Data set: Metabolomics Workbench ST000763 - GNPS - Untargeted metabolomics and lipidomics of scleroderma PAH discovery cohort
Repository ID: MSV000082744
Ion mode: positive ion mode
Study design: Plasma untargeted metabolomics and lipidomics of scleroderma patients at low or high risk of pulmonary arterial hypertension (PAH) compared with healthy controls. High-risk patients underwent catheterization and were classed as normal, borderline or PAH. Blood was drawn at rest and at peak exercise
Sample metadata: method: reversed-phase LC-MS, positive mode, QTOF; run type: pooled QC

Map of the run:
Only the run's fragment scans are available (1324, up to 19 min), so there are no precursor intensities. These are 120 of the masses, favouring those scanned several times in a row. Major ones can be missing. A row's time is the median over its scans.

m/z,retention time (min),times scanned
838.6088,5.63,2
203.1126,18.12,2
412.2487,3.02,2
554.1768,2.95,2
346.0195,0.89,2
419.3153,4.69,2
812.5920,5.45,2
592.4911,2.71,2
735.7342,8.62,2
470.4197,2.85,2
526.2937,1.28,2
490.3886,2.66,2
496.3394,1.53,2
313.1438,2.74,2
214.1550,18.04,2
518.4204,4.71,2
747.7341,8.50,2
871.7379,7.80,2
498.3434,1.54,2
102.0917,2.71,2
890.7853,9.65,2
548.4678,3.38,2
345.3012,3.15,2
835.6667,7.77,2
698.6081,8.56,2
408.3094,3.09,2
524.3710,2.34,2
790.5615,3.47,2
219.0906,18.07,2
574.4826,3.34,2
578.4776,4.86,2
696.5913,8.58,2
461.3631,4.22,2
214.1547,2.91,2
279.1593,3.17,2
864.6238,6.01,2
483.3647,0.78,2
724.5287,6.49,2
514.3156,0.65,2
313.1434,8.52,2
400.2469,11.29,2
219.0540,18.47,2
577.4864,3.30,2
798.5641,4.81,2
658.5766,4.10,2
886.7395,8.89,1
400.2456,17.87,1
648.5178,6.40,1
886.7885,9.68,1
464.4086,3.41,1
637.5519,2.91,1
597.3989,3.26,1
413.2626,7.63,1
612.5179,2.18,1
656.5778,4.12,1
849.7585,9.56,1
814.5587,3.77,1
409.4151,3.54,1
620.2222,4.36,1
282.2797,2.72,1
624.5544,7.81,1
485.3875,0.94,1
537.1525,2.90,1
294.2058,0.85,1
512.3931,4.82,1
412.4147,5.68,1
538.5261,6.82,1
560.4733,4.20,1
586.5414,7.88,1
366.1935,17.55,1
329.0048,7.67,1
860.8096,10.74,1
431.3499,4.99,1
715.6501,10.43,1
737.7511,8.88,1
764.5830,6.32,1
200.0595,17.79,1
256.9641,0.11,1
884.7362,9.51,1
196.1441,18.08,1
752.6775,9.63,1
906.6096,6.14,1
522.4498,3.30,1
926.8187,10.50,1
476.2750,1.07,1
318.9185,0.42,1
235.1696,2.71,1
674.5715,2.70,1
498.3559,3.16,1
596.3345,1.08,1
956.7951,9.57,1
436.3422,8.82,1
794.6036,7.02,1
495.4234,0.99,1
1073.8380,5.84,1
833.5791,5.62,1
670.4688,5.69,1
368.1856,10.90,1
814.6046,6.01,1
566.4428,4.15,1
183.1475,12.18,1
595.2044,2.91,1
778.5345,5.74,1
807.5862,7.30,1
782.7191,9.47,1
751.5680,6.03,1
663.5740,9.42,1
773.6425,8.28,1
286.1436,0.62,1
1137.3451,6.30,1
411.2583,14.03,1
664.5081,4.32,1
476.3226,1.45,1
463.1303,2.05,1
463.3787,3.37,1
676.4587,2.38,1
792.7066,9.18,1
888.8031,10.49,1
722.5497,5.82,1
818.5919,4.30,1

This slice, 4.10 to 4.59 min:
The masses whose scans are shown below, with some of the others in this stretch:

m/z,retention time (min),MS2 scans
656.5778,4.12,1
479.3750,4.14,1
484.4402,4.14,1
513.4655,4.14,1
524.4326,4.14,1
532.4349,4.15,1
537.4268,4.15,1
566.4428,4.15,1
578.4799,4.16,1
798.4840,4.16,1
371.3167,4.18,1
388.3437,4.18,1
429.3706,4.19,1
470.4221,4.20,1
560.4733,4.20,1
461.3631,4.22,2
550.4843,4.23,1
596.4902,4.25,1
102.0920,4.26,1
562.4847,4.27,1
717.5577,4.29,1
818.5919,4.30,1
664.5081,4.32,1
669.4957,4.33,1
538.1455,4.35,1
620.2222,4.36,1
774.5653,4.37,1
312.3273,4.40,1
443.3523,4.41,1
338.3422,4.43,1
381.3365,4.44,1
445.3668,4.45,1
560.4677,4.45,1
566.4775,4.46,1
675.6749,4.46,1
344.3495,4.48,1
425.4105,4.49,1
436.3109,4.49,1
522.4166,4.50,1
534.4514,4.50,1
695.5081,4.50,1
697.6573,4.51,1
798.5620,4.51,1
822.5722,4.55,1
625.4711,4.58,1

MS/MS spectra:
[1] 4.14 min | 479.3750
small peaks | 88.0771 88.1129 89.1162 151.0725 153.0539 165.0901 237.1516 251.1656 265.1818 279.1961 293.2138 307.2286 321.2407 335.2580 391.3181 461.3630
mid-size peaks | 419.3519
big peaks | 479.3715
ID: Tentative composition C29H51O5+. Possibly formed in the source.
Peak assignments:
153.0539 C8H9O3+
251.1656 C15H23O3+
265.1818 C16H25O3+
279.1961 C17H27O3+
307.2286 C19H31O3+
335.2580 C21H35O3+
419.3519 C27H47O3+
461.3630 C29H49O4+
479.3715 C29H51O5+ (precursor)

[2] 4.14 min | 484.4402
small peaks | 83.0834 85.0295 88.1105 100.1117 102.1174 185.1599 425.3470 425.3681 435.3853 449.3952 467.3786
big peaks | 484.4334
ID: Composition C29H58NO4+; not identified further. A better scan would help confirm this.

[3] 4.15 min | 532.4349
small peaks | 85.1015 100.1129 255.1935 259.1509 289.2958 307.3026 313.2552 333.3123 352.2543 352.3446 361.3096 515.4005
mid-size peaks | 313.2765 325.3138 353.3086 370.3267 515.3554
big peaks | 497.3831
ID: By mass alone: 100.1129 C6H14N+, 85.1015 C6H13+.

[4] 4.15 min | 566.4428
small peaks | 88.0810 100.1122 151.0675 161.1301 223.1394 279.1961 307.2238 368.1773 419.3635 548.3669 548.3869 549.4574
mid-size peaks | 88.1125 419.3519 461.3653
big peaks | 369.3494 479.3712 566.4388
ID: Composition C33H60NO6+; not identified further.
Peak assignments:
279.1961 C17H27O3+
419.3519 C27H47O3+
461.3653 C29H49O4+
479.3712 C29H51O5+
566.4388 C33H60NO6+ (precursor)

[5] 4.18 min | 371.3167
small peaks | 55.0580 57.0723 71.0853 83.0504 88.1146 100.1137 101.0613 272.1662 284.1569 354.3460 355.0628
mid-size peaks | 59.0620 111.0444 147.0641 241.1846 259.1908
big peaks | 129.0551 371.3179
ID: Ion C22H43O4+, likely [M+H]+ of C22H42O4; structure open. Likely class: Fatty Acyls. A better scan would help confirm this.
Peak assignments:
71.0853 C5H11+
111.0444 C6H7O2+
129.0551 C6H9O3+
259.1908 C14H27O4+
371.3179 C22H43O4+ (precursor)

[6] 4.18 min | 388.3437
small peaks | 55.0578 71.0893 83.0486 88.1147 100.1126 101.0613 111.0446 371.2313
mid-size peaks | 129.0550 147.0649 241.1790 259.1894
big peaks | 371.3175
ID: Comes out with scan 5, and the two masses fit one molecule, C22H42O4, as [M+H]+ there and [M+NH4]+ here. Likely Di(2-ethylhexyl) adipate, CCCCC(CC)COC(=O)CCCCC(=O)OCC(CC)CCCC (C22H42O4, [M+NH4]+). Likely class: Fatty Acyls.
Peak assignments:
111.0446 C6H7O2+
129.0550 C6H9O3+
147.0649 C6H11O4+
259.1894 C14H27O4+ (piece *OC(=O)CCCCC(=O)OCC(CC)CCCC)
371.3175 C22H43O4+
Candidates for C22H42O4 [M+NH4]+, with the chance of each:
Di(2-ethylhexyl) adipate, CCCCC(CC)COC(=O)CCCCC(=O)OCC(CC)CCCC 0.85
Dioctyl adipate, CCCCCCCCOC(=O)CCCCC(=O)OCCCCCCCC 0.07
none of these 0.08

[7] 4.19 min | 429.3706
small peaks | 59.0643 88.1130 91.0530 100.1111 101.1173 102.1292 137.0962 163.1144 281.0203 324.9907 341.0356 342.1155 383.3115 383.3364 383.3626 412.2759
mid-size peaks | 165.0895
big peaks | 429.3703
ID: Tentative composition C24H49N2O4+. Another ion of the same compound would help confirm this.

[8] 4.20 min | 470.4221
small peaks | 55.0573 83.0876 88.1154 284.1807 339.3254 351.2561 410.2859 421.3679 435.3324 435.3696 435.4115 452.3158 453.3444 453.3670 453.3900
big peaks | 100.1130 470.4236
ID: Composition C28H56NO4+; not identified further. A better scan would help confirm this.
Peak assignments:
100.1130 C6H14N+
339.3254 C22H43O2+
421.3679 C27H49O3+
470.4236 C28H56NO4+ (precursor)

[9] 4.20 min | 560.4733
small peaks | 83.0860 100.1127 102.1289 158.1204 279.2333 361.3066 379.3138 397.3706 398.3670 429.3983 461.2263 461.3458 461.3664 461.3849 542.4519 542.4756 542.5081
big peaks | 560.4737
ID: By mass alone: 102.1289 C6H16N+, 100.1127 C6H14N+, 83.0860 C6H11+.

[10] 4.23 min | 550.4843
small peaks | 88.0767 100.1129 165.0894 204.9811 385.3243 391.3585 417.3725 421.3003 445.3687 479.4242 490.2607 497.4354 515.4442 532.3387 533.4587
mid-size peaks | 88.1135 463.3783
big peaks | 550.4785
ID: Precursor loses NH3 to 533.4587. By mass alone: 100.1129 C6H14N+, 88.0767 C4H10NO+.

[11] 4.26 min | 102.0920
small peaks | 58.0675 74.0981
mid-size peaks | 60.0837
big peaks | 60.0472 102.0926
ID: Tentative composition C5H12NO+.

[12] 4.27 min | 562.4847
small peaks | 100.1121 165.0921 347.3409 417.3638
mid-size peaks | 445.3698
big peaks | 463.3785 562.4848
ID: Ranked ion formulas (unconfirmed): C35H64NO4+ 0.79. Under C35H64NO4+: fragment formulas: 463.3785 C29H51O4+, 445.3698 C29H49O3+.

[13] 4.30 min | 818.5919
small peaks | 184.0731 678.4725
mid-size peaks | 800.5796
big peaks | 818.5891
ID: Ion C44H85NO10P+, likely [M+H]+ of C44H84NO10P; structure open.
Peak assignments:
184.0731 C5H15NO4P+
678.4725 C35H69NO9P+
800.5796 C44H83NO9P+
818.5891 C44H85NO10P+ (precursor)

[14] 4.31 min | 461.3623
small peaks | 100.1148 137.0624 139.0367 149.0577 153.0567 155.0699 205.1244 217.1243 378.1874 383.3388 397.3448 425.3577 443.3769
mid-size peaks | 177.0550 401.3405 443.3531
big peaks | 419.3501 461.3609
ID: Ion C29H49O4+, likely [M+H]+ of C29H48O4; structure open.
Peak assignments:
155.0699 C8H11O3+
177.0550 C10H9O3+
397.3448 C28H45O+
401.3405 C27H45O2+
419.3501 C27H47O3+
443.3531 C29H47O3+
461.3609 C29H49O4+ (precursor)
Candidates for C29H48O4 [M+H]+, with the chance of each:
Cc1c(O)c(C)c(C(=O)O)c2c1CCC(C)(CCCC(C)CCCC(C)CCCC(C)C)O2 0.06
Cc1c(C)c2c(c(C(=O)O)c1O)CCC(C)(CCCC(C)CCCC(C)CCCC(C)C)O2 0.05
none of these 0.89

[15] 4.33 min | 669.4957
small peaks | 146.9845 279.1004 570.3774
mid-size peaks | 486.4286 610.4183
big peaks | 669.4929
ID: Tentatively the lipid SM 30:1;O2 (C35H71N2O6P, [M+Na]+).
Peak assignments:
610.4183 C32H62NNaO6P+
669.4929 C35H71N2NaO6P+ (precursor)

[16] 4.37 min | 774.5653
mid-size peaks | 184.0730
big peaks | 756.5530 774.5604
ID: Probably PC 34:2;O, C42H80NO9P, as [M+H]+.
Peak assignments:
184.0730 C5H15NO4P+
756.5530 C42H79NO8P+
774.5604 C42H81NO9P+ (precursor)

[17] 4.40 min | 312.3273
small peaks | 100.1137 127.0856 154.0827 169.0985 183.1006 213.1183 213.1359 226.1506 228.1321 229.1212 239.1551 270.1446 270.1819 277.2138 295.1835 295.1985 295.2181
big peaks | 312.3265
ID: Unassigned.

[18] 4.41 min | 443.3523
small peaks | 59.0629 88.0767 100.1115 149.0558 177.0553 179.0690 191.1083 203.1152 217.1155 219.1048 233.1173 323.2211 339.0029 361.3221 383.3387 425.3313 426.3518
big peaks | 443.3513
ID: Tentative composition C29H47O3+.

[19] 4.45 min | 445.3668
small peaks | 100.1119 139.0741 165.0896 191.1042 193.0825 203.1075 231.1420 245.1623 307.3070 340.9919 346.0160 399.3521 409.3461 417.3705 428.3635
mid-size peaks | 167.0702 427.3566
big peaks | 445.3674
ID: Ion C29H49O3+, likely [M+H]+ of C29H48O3; structure open.
Peak assignments:
167.0702 C9H11O3+
203.1075 C13H15O2+
409.3461 C29H45O+
427.3566 C29H47O2+
428.3635 C29H48O2+•
445.3674 C29H49O3+ (precursor)
Candidates for C29H48O3 [M+H]+, with the chance of each:
b-hydroxy-4b-methyl-5a-cholest-7-ene-4a-carboxylate, CC(C)CCCC(C)C1CCC2C3=CCC4C(C)(CCC(O)C4(C)C(=O)O)C3CCC21C 0.15
none of these 0.85

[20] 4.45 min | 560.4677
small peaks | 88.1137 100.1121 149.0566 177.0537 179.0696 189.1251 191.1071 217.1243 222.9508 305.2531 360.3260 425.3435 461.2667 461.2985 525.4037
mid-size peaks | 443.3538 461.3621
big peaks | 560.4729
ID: Ranked ion formulas (unconfirmed): C35H62NO4+ 0.78. Under C35H62NO4+: fragments: 461.3621 C29H49O4+, 443.3538 C29H47O3+, 360.3260 C24H42NO+, 191.1071 C12H15O2+, 179.0696 C10H11O3+, 177.0537 C10H9O3+.

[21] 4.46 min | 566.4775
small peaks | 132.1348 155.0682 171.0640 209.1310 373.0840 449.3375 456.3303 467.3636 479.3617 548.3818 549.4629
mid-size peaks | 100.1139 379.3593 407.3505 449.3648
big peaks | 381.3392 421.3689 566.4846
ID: Ranked ion formulas (unconfirmed): C34H64NO5+ 0.57. Under C34H64NO5+: fragments: 449.3648 C28H49O4+, 421.3689 C27H49O3+, 407.3505 C26H47O3+, 381.3392 C24H45O3+, 379.3593 C25H47O2+.

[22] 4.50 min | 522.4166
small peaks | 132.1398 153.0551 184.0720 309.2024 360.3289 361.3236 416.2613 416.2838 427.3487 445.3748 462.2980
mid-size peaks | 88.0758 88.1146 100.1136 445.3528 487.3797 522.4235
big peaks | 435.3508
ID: Precursor loses H2O + NH3 to 487.3797. By mass alone: 153.0551 C8H9O3+, 88.0758 C4H10NO+.

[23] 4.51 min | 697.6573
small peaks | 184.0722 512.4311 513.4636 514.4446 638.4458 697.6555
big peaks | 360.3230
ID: Tentative composition C44H86N2NaO2+.
Peak assignments:
360.3230 C22H43NNaO+
697.6555 C44H86N2NaO2+ (precursor)

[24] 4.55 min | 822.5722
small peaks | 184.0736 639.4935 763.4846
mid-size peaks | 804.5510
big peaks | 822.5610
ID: Probably PC 38:6;O, C46H80NO9P, as [M+H]+.
Peak assignments:
184.0736 C5H15NO4P+
804.5510 C46H79NO8P+
822.5610 C46H81NO9P+ (precursor)

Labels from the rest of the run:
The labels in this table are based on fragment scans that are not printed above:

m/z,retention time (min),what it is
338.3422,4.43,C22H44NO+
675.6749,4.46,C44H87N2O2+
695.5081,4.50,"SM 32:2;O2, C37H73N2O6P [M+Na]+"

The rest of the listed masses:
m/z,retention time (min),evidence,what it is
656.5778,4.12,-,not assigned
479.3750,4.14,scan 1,tentatively C29H51O5+
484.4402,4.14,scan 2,probably C29H58NO4+
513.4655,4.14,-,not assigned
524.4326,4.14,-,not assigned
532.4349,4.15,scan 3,not assigned
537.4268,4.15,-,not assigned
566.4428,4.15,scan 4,C33H60NO6+
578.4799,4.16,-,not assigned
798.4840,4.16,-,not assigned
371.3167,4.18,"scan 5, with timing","probably [M+H]+ of the molecule that gives 388.3437 (likely Di(2-ethylhexyl) adipate), usually a lab contaminant"
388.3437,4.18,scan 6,"likely Di(2-ethylhexyl) adipate, C22H42O4 [M+NH4]+, usually a lab contaminant"
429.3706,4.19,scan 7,tentatively C24H49N2O4+
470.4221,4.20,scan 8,probably C28H56NO4+
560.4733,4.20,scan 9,not assigned
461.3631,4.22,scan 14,probably C29H48O4 [M+H]+
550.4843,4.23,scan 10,not assigned
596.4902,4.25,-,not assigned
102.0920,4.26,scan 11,tentatively C5H12NO+
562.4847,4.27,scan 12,not assigned
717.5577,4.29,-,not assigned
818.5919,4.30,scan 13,probably C44H84NO10P [M+H]+
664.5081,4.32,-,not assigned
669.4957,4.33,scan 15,"tentatively SM 30:1;O2, C35H71N2O6P [M+Na]+"
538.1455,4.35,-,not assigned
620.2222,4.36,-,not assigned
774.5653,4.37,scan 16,"likely PC 34:2;O, C42H80NO9P [M+H]+"
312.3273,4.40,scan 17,not assigned
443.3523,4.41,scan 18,tentatively C29H47O3+
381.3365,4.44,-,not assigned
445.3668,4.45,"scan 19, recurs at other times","probably C29H48O3 [M+H]+ (perhaps background, or a peak's tail)"
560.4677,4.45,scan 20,not assigned
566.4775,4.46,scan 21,not assigned
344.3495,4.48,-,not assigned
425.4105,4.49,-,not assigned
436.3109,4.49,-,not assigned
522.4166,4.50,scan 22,not assigned
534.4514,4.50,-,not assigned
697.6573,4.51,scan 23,tentatively C44H86N2NaO2+
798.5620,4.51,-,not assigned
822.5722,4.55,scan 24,"likely PC 38:6;O, C46H80NO9P [M+H]+"
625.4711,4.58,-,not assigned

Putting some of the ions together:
- At 4.18 min, 2 masses probably come from one molecule, likely Di(2-ethylhexyl) adipate (C22H42O4), usually a lab contaminant: 388.3437 [M+NH4]+ and 371.3167 [M+H]+.